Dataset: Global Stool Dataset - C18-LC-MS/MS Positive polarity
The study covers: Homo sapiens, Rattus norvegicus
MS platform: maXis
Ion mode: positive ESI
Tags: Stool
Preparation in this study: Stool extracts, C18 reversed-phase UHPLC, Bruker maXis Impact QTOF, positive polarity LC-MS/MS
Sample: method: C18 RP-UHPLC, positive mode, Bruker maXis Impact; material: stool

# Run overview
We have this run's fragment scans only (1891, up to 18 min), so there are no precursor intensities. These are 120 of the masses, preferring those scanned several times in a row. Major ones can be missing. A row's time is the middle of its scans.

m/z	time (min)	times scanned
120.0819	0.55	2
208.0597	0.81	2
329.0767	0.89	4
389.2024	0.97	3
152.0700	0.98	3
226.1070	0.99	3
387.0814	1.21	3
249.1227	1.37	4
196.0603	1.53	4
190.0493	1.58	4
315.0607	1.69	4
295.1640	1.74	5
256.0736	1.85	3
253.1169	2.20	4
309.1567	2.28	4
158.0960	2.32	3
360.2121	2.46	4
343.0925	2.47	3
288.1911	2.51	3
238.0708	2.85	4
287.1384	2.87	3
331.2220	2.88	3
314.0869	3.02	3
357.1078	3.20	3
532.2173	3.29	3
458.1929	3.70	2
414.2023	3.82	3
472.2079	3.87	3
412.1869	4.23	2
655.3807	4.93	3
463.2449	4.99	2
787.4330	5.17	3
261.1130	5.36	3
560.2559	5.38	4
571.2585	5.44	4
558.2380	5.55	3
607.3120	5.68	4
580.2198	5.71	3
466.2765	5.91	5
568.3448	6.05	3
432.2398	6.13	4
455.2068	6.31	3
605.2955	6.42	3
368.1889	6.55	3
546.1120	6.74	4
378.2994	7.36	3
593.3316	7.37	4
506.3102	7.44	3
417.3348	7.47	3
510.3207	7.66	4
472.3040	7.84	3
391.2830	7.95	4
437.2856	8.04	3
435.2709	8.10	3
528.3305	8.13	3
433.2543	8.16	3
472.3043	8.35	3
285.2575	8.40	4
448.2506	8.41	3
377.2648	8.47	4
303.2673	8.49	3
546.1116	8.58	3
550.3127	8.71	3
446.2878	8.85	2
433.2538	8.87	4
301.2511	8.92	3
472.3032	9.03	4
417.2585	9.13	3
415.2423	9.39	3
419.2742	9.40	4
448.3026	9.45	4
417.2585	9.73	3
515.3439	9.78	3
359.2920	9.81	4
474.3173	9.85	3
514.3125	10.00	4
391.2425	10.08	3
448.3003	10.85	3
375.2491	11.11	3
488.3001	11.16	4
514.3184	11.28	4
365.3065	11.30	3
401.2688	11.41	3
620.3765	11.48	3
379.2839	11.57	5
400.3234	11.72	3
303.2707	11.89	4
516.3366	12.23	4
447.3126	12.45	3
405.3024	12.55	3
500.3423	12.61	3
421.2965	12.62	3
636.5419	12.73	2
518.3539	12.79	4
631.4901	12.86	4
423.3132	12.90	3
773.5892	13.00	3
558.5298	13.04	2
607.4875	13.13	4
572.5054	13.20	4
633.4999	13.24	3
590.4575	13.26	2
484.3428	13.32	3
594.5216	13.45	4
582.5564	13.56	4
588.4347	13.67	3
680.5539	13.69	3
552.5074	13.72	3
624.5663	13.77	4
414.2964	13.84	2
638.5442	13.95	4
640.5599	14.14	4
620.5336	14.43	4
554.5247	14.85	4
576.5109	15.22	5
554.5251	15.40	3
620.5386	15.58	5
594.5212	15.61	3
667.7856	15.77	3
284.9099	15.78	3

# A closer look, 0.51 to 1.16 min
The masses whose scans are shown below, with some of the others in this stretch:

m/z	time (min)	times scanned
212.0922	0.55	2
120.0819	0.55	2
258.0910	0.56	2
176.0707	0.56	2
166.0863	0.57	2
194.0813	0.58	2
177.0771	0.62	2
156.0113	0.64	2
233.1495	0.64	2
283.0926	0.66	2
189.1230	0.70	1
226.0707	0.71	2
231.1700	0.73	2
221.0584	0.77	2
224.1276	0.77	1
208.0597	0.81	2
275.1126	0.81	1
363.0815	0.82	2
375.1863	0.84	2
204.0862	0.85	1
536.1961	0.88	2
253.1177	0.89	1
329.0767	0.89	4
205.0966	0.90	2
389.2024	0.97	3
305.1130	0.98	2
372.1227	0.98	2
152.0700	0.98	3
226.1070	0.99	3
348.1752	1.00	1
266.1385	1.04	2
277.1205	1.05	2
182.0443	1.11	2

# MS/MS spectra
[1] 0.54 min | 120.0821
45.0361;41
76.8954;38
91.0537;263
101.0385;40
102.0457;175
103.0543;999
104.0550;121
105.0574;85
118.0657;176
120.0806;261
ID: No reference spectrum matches. No confident formula. Mass differences fit NH3 to 103.0543. By mass alone: 118.0657 C8H8N+, 103.0543 C8H7+, 91.0537 C7H7+. Possible markers: 91.0537 (benzyl or tropylium).

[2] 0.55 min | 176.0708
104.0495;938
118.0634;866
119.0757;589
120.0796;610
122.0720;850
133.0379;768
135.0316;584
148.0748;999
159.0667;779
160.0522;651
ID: Ion formula probably C10H10NO2+. Possibly formed in the source. Some main peaks are unassigned, so the spectrum may be mixed.

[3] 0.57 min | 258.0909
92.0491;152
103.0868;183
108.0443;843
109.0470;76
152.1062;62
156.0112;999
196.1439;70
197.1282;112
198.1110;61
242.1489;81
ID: Likely formula C10H15N3O3S ([M+H]+, ion C10H16N3O3S+). Class: Benzene and substituted derivatives.
Annotated peaks:
- m/z 198.1110 C10H16NO3+ (N2S lost)
- m/z 156.0112 C6H6NO2S+
- m/z 152.1062 C9H14NO+
- m/z 108.0443 C6H6NO+
- m/z 103.0868 C4H11N2O+
- m/z 92.0491 C6H6N+

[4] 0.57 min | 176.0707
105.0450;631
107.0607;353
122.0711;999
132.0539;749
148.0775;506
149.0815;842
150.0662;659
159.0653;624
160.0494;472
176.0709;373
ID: Ion formula probably C10H10NO2+. Possibly formed in the source. Some main peaks are unassigned, so the spectrum may be mixed.

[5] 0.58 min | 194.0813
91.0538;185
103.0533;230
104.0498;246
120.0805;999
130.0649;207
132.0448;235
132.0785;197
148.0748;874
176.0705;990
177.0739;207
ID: Likely formula C10H11NO3 ([M+H]+, ion C10H12NO3+).
Structure candidates for C10H11NO3 [M+H]+, most likely first:
- Gentioflavine, CC1NC=C2C(=O)OCCC2=C1C=O: 16%
- 4-oxo-5,6,7,8-tetrahydro-1H-quinoline-3-carboxylic acid, O=C(O)c1c[nH]c2c(c1=O)CCCC2: 8%
- CC1CCc2[nH]c(=O)c(C(=O)O)cc21: 4%
- something else: 72%
Annotated peaks:
- m/z 176.0705 C10H10NO2+ (H2O lost)
- m/z 148.0748 C9H10NO+ (CH2O2 lost)
- m/z 132.0448 C8H6NO+ (C2H6O2 lost)
- m/z 130.0649 C9H8N+ (CH2O2 + H2O lost)
- m/z 120.0805 C8H10N+ (C2H2O3 lost)
- m/z 104.0498 C7H6N+ (C3H6O3 lost)
- m/z 103.0533 C8H7+ (C2H5NO3 lost)
- m/z 91.0538 C7H7+

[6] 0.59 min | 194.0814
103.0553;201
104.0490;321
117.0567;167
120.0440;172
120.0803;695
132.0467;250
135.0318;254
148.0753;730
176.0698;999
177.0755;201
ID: Likely formula C10H11NO3 ([M+H]+, ion C10H12NO3+).
Annotated peaks:
- m/z 176.0698 C10H10NO2+ (H2O lost)
- m/z 148.0753 C9H10NO+ (CH2O2 lost)
- m/z 135.0318 C7H5NO2+•
- m/z 120.0803 C8H10N+ (C2H2O3 lost)
- m/z 120.0440 C7H6NO+ (C3H6O2 lost)
- m/z 117.0567 C8H7N+•
- m/z 104.0490 C7H6N+ (C3H6O3 lost)

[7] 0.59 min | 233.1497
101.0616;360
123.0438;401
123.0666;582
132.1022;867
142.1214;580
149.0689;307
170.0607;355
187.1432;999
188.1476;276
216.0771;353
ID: Likely formula C10H20N2O4 ([M+H]+, ion C10H21N2O4+).

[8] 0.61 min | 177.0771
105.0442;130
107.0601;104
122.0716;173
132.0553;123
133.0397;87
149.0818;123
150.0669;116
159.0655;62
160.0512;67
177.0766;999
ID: Likely formula C8H8N4O ([M+H]+, ion C8H9N4O+).
Structure candidates for C8H8N4O [M+H]+, most likely first:
- 6,7-diamino-3H-quinazolin-4-one, Nc1cc2nc[nH]c(=O)c2cc1N: 8%
- Nc1ccc(N)c2c(=O)[nH]cnc12 (in silico): 5%
- something else: 87%
Annotated peaks:
- m/z 177.0766 C8H9N4O+ (precursor)
- m/z 159.0655 C8H7N4+ (H2O lost)
- m/z 149.0818 C7H9N4+ (CO lost)
- m/z 133.0397 C7H5N2O+ (CH4N2 lost)
- m/z 132.0553 C7H6N3+ (CH3NO lost)
- m/z 122.0716 C6H8N3+ (C2HNO lost)
- m/z 107.0601 C6H7N2+ (C2H2N2O lost)
- m/z 105.0442 C6H5N2+ (C2H4N2O lost)

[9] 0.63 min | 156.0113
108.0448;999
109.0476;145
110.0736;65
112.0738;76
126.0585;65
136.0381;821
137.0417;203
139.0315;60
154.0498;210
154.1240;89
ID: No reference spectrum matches. No confident formula. By mass alone: 108.0448 C6H6NO+.

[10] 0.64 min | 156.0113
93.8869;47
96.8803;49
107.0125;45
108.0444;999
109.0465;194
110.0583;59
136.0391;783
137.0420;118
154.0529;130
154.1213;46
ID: Ion formula probably C6H6NO2S+. The call may need more than this one scan. Some main peaks are unassigned, so the spectrum may be mixed.

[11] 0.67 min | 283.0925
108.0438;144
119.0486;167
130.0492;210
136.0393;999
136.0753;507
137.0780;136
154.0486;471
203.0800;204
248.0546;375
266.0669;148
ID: Likely formula C12H14N2O6 ([M+H]+, ion C12H15N2O6+). Class: Carboxylic acids and derivatives.
Annotated peaks:
- m/z 248.0546 C12H10NO5+ (H2O + NH3 lost)
- m/z 203.0800 C11H11N2O2+ (CH4O4 lost)
- m/z 154.0486 C7H8NO3+
- m/z 136.0753 C8H10NO+
- m/z 136.0393 C7H6NO2+
- m/z 130.0492 C5H8NO3+
- m/z 119.0486 C8H7O+
- m/z 108.0438 C6H6NO+

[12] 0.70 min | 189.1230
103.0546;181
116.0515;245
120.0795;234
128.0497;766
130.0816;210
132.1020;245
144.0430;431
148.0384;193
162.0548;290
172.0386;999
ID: Ion formula probably C8H17N2O3+. Some main peaks are unassigned, so the spectrum may be mixed.

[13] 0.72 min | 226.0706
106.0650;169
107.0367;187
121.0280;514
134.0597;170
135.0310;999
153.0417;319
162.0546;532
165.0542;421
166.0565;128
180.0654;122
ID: Likely formula C10H11NO5 ([M+H]+, ion C10H12NO5+). Class: Carboxylic acids and derivatives.
Structure candidates for C10H11NO5 [M+H]+, most likely first:
- CC(Nc1c(O)cccc1C(=O)O)C(=O)O: 18%
- CC(Nc1cc(C(=O)O)ccc1O)C(=O)O: 8%
- 5-[[(1S)-1-carboxyethyl]amino]-2-hydroxybenzoic acid, CC(Nc1ccc(O)c(C(=O)O)c1)C(=O)O: 5%
- something else: 69%
Annotated peaks:
- m/z 180.0654 C9H10NO3+ (CH2O2 lost)
- m/z 165.0542 C9H9O3+ (CH3NO2 lost)
- m/z 162.0546 C9H8NO2+ (CH2O2 + H2O lost)
- m/z 153.0417 C7H7NO3+•
- m/z 135.0310 C7H5NO2+•
- m/z 134.0597 C8H8NO+ (C2H4O4 lost)
- m/z 121.0280 C7H5O2+
- m/z 107.0367 C6H5NO+•
- m/z 106.0650 C7H8N+

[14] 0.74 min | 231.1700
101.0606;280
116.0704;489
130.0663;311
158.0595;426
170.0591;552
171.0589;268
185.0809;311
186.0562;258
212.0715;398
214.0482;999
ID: Ion formula probably C11H23N2O3+. A better scan would help confirm this. Some main peaks are unassigned, so the spectrum may be mixed.

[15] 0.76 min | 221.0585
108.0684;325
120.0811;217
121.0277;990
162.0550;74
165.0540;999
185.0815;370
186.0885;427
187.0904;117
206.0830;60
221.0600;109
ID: Likely formula C10H9ClN4 ([M+H]+, ion C10H10ClN4+). A better scan would help confirm this.
Annotated peaks:
- m/z 221.0600 C10H10ClN4+ (precursor)
- m/z 186.0885 C10H10N4+•
- m/z 185.0815 C10H9N4+ (HCl lost)
- m/z 120.0811 C8H10N+
- m/z 108.0684 C6H8N2+•

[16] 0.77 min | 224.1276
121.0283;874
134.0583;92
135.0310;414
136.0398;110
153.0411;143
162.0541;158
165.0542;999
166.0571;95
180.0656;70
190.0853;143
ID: The ion is C12H18NO3+.
Annotated peaks:
- m/z 190.0853 C11H12NO2+
- m/z 180.0656 C9H10NO3+ (C3H8 lost)
- m/z 165.0542 C9H9O3+ (C3H9N lost)
- m/z 162.0541 C9H8NO2+
- m/z 153.0411 C7H7NO3+•
- m/z 136.0398 C7H6NO2+ (C5H12O lost)
- m/z 135.0310 C7H5NO2+•
- m/z 134.0583 C8H8NO+ (C4H10O2 lost)
- m/z 121.0283 C7H5O2+

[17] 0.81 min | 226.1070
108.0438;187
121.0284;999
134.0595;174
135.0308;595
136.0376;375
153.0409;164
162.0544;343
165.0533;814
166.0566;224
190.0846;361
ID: Likely formula C11H15NO4 ([M+H]+, ion C11H16NO4+).
Annotated peaks:
- m/z 190.0846 C11H12NO2+ (2 H2O lost)
- m/z 165.0533 C9H9O3+ (C2H7NO lost)
- m/z 162.0544 C9H8NO2+
- m/z 153.0409 C7H7NO3+•
- m/z 136.0376 C7H6NO2+ (C4H10O2 lost)
- m/z 135.0308 C7H5NO2+•
- m/z 134.0595 C8H8NO+ (C3H8O3 lost)
- m/z 121.0284 C7H5O2+
- m/z 108.0438 C6H6NO+

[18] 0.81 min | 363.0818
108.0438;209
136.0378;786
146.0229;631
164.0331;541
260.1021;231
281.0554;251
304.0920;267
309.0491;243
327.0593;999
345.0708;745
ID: Ion formula probably C16H15N2O8+.
Annotated peaks:
- m/z 345.0708 C16H13N2O7+ (H2O lost)
- m/z 327.0593 C16H11N2O6+ (2 H2O lost)
- m/z 309.0491 C16H9N2O5+ (3 H2O lost)
- m/z 281.0554 C15H9N2O4+
- m/z 164.0331 C8H6NO3+
- m/z 136.0378 C7H6NO2+
- m/z 108.0438 C6H6NO+

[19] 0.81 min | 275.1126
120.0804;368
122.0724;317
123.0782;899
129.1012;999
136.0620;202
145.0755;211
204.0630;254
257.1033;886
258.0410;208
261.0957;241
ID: Ion formula probably C13H15N4O3+.

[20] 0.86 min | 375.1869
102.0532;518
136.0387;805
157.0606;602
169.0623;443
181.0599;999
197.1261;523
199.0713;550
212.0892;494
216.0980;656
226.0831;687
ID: Likely formula C15H26N4O7 ([M+H]+, ion C15H27N4O7+). A better scan would help confirm this.
Structure candidates for C15H26N4O7 [M+H]+, most likely first:
- Asn-Glu-Leu, CC(C)CC(NC(=O)C(CCC(=O)O)NC(=O)C(N)CC(N)=O)C(=O)O: 11%
- Asn-Glu-Ile, CCC(C)C(NC(=O)C(CCC(=O)O)NC(=O)C(N)CC(N)=O)C(=O)O: 7%
- something else: 82%
Annotated peaks:
- m/z 199.0713 C8H11N2O4+
- m/z 181.0599 C8H9N2O3+
- m/z 169.0623 C10H7N3+•
- m/z 157.0606 C6H9N2O3+
- m/z 136.0387 C7H6NO2+

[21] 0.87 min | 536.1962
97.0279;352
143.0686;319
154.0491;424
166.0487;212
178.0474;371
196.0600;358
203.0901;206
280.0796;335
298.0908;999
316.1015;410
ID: Likely formula C22H33NO14 ([M+H]+, ion C22H34NO14+).
Annotated peaks:
- m/z 316.1015 C13H18NO8+
- m/z 298.0908 C13H16NO7+
- m/z 280.0796 C13H14NO6+
- m/z 203.0901 C9H15O5+
- m/z 196.0600 C9H10NO4+
- m/z 166.0487 C8H8NO3+
- m/z 154.0491 C7H8NO3+
- m/z 143.0686 C7H11O3+
- m/z 97.0279 C5H5O2+

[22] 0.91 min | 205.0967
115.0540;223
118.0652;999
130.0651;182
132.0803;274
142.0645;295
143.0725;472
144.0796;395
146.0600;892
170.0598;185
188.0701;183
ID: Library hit: Tryptophan; C11H12N2O2; [M+H]+; NC(Cc1c[nH]c2ccccc12)C(=O)O. Class: Organoheterocyclic compounds > Indoles and derivatives.
Annotated peaks:
- m/z 188.0701 C11H10NO2+ (NH3 lost)
- m/z 170.0598 C11H8NO+ (H2O + NH3 lost)
- m/z 146.0600 C9H8NO+ (C2H5NO lost)
- m/z 144.0796 C10H10N+ (CH3NO2 lost)
- m/z 143.0725 C10H9N+•
- m/z 142.0645 C10H8N+ (CH5NO2 lost)
- m/z 132.0803 C9H10N+ (piece *Cc1c[nH]c2ccccc12)
- m/z 130.0651 C9H8N+ indolylmethyl (quinolinium)
- m/z 118.0652 C8H8N+ (piece *c1c[nH]c2ccccc12)
- m/z 115.0540 C9H7+ (C2H6N2O2 lost)

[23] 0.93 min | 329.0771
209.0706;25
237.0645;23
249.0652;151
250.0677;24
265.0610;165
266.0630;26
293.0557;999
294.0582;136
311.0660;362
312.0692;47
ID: Likely formula C16H12N2O6 ([M+H]+, ion C16H13N2O6+).
Structure candidates for C16H12N2O6 [M+H]+, most likely first:
- Actinocin, Cc1c2oc3c(C)ccc(C(=O)O)c3nc-2c(C(=O)O)c(N)c1=O: 11%
- something else: 89%
Annotated peaks:
- m/z 311.0660 C16H11N2O5+ (H2O lost)
- m/z 293.0557 C16H9N2O4+ (2 H2O lost)
- m/z 265.0610 C15H9N2O3+ (CH2O2 + H2O lost)
- m/z 249.0652 C15H9N2O2+ (CH4O4 lost)

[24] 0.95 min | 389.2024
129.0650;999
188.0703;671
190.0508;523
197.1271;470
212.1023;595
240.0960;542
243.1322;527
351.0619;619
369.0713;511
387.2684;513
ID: Likely formula C16H28N4O7 ([M+H]+, ion C16H29N4O7+). A better scan would help confirm this.
Annotated peaks:
- m/z 243.1322 C11H19N2O4+
- m/z 240.0960 C10H14N3O4+
- m/z 212.1023 C9H14N3O3+
- m/z 197.1271 C10H17N2O2+
- m/z 188.0703 C11H10NO2+
- m/z 129.0650 C5H9N2O2+

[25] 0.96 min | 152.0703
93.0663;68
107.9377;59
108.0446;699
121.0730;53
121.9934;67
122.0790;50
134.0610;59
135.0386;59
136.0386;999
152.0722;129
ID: Likely formula C8H9NO2 ([M+H]+, ion C8H10NO2+). A better scan would help confirm this.
Structure candidates for C8H9NO2 [M+H]+, most likely first:
- CCC1=CC(=NO)C=CC1=O: 19%
- 3-ethyl-5-hydroxypyridine-2-carbaldehyde, CCc1cc(O)cnc1C=O: 6%
- something else: 75%
Annotated peaks:
- m/z 136.0386 C7H6NO2+ (CH4 lost)
- m/z 108.0446 C6H6NO+ (C2H4O lost)

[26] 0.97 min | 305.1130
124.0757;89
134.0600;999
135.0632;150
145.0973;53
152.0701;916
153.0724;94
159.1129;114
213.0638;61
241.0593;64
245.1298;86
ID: Likely formula C15H16N2O5 ([M+H]+, ion C15H17N2O5+). Class: Pyridines and derivatives.
Annotated peaks:
- m/z 241.0593 C13H9N2O3+
- m/z 213.0638 C12H9N2O2+ (C3H8O3 lost)
- m/z 152.0701 C8H10NO2+
- m/z 134.0600 C8H8NO+
- m/z 124.0757 C7H10NO+

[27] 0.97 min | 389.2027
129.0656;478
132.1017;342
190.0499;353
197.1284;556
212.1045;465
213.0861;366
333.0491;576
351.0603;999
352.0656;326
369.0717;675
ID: Likely formula C16H28N4O7 ([M+H]+, ion C16H29N4O7+). A better scan would help confirm this.
Annotated peaks:
- m/z 213.0861 C9H13N2O4+
- m/z 197.1284 C10H17N2O2+
- m/z 190.0499 C10H8NO3+
- m/z 132.1017 C6H14NO2+
- m/z 129.0656 C5H9N2O2+

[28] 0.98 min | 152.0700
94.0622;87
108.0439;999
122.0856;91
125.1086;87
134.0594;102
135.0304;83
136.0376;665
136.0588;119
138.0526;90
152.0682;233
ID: Likely formula C8H9NO2 ([M+H]+, ion C8H10NO2+). A better scan would help confirm this.
Structure candidates for C8H9NO2 [M+H]+, most likely first:
- CCC1=CC(=NO)C=CC1=O: 19%
- 3-ethyl-5-hydroxypyridine-2-carbaldehyde, CCc1cc(O)cnc1C=O: 6%
- something else: 75%
Annotated peaks:
- m/z 152.0682 C8H10NO2+ (precursor)
- m/z 136.0376 C7H6NO2+ (CH4 lost)
- m/z 134.0594 C8H8NO+ (H2O lost)
- m/z 108.0439 C6H6NO+ (C2H4O lost)

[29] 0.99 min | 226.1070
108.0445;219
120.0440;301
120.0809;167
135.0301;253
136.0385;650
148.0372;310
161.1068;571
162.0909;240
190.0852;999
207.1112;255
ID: Likely formula C11H15NO4 ([M+H]+, ion C11H16NO4+). Class: Benzene and substituted derivatives.
Annotated peaks:
- m/z 190.0852 C11H12NO2+ (2 H2O lost)
- m/z 162.0909 C10H12NO+ (CH2O2 + H2O lost)
- m/z 136.0385 C7H6NO2+ (C4H10O2 lost)
- m/z 135.0301 C7H5NO2+•
- m/z 120.0809 C8H10N+
- m/z 120.0440 C7H6NO+
- m/z 108.0445 C6H6NO+

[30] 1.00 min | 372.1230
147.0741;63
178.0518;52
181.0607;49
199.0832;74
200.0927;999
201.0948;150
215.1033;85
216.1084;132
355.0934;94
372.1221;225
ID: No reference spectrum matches. Ranked ion formulas (unconfirmed): C15H22N3O6S+, score 0.08.

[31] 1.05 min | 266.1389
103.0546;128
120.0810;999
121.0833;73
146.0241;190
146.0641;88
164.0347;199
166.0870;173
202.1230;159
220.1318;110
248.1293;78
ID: The ion is C14H20NO4+. Class: Carboxylic acids and derivatives.
Annotated peaks:
- m/z 220.1318 C13H18NO2+ (CH2O2 lost)
- m/z 202.1230 C13H16NO+ (CH2O2 + H2O lost)
- m/z 120.0810 C8H10N+
- m/z 103.0546 C8H7+

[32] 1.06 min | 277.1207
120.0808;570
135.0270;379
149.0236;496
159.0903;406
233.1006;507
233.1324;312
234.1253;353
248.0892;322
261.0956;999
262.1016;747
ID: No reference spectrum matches. No confident formula. By mass alone: 159.0903 C10H11N2+, 120.0808 C8H10N+. Possible markers: 159.0903 (tryptophan immonium), 120.0808 (phenylalanine immonium).

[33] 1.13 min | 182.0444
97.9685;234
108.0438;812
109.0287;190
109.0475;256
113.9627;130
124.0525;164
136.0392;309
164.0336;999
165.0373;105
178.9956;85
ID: Likely formula C8H7NO4 ([M+H]+, ion C8H8NO4+).
Annotated peaks:
- m/z 164.0336 C8H6NO3+ (H2O lost)
- m/z 136.0392 C7H6NO2+ (CH2O2 lost)
- m/z 109.0287 C6H5O2+ (C2H3NO2 lost)
- m/z 108.0438 C6H6NO+ (C2H2O3 lost)

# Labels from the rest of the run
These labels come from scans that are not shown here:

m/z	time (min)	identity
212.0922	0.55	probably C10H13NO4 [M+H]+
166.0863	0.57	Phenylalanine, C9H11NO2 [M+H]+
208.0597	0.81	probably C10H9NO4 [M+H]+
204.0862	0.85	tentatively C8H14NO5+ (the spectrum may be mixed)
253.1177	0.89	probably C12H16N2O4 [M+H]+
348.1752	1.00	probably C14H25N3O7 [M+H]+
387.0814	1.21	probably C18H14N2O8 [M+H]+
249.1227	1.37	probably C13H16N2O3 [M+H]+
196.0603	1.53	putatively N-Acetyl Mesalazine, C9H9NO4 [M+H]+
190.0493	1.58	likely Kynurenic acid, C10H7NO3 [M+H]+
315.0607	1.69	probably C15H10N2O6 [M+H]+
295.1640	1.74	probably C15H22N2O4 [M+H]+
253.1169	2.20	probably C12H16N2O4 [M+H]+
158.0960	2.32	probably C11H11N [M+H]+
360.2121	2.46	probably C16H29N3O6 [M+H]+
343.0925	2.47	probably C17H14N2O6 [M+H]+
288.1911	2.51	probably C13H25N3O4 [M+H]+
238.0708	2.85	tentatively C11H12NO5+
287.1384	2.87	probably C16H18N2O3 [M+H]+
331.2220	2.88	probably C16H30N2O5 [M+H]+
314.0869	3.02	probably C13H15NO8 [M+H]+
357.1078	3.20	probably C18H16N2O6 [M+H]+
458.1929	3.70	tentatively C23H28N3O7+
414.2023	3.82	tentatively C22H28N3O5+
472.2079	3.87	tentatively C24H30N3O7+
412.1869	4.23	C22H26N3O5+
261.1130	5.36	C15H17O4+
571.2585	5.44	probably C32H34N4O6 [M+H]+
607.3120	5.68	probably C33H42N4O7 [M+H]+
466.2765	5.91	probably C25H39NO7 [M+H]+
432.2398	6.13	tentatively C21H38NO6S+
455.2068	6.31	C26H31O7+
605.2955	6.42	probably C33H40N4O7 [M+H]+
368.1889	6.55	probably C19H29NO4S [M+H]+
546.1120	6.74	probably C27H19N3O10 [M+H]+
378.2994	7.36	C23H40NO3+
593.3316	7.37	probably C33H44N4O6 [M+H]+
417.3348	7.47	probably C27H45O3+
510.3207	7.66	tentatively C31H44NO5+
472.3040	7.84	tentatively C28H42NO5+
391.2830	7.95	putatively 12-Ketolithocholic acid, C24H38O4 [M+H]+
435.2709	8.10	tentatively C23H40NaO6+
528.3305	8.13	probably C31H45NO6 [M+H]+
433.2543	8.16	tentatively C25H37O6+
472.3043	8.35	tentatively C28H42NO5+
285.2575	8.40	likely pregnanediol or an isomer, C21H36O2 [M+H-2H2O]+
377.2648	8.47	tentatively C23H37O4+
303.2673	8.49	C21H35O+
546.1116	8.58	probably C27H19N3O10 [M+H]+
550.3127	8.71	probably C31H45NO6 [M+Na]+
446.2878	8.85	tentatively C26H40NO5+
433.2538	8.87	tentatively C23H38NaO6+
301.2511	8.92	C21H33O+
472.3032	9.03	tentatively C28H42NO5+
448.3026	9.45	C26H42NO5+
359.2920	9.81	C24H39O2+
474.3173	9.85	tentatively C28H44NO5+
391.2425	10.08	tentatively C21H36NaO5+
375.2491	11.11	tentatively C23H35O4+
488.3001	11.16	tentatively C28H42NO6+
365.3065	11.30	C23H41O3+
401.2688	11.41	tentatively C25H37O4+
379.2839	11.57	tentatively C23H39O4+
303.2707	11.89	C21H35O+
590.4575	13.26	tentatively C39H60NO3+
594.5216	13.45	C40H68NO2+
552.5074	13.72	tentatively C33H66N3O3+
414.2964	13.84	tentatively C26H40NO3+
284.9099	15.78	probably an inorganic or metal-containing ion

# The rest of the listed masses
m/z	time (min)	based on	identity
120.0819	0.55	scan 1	not assigned
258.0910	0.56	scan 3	probably C10H15N3O3S [M+H]+
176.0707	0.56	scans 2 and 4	tentatively C10H10NO2+ (the spectrum may be mixed)
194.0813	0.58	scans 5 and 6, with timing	probably [M+H-H2O]+ of the molecule that gives 212.0922 (C10H13NO4)
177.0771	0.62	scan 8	probably C8H8N4O [M+H]+
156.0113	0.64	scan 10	tentatively C6H6NO2S+ (the spectrum may be mixed)
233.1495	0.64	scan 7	probably C10H20N2O4 [M+H]+
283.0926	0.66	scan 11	probably C12H14N2O6 [M+H]+
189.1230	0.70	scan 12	tentatively C8H17N2O3+ (the spectrum may be mixed)
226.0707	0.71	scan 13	probably C10H11NO5 [M+H]+
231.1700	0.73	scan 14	tentatively C11H23N2O3+ (the spectrum may be mixed)
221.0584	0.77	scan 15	probably C10H9ClN4 [M+H]+
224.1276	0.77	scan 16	C12H18NO3+
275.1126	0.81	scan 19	tentatively C13H15N4O3+
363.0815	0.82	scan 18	tentatively C16H15N2O8+
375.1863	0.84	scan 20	probably C15H26N4O7 [M+H]+
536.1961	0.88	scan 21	probably C22H33NO14 [M+H]+
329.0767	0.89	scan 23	probably C16H12N2O6 [M+H]+
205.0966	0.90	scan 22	putatively Tryptophan, C11H12N2O2 [M+H]+
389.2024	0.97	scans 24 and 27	probably C16H28N4O7 [M+H]+
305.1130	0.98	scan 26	probably C15H16N2O5 [M+H]+
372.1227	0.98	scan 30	not assigned
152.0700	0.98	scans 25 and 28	probably C8H9NO2 [M+H]+
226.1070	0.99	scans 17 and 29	probably C11H15NO4 [M+H]+
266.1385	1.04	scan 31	C14H20NO4+
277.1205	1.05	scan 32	not assigned
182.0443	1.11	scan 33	probably C8H7NO4 [M+H]+
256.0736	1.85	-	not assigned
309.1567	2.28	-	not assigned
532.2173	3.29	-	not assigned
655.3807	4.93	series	probably an ethoxylated polymer, in a series 44.026 Da apart in neutral mass
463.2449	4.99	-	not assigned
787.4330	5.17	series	probably an ethoxylated polymer, in a series 44.026 Da apart in neutral mass
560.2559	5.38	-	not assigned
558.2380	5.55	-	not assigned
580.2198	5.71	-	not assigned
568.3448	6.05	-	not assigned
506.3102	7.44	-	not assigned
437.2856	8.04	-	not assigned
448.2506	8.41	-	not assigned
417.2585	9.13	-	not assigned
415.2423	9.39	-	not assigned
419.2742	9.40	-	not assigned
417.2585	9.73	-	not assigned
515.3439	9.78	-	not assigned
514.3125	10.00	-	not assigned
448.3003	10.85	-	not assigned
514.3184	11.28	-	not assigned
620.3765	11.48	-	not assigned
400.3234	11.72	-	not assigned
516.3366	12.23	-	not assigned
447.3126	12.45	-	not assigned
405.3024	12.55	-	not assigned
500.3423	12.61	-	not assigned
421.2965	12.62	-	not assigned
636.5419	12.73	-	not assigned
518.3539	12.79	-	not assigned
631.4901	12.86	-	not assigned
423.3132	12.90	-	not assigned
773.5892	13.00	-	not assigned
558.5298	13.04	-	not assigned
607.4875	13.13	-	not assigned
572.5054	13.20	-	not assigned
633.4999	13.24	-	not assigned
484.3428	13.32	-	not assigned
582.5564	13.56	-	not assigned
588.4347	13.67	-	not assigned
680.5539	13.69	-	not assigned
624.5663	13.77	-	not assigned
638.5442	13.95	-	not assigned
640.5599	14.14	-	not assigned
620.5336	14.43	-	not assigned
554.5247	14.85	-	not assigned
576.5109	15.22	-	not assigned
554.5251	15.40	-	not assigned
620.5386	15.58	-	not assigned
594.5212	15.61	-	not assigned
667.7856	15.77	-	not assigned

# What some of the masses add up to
- At 0.55 min, 2 masses probably come from one molecule, C10H13NO4: 212.0922 [M+H]+ and 194.0813 [M+H-H2O]+.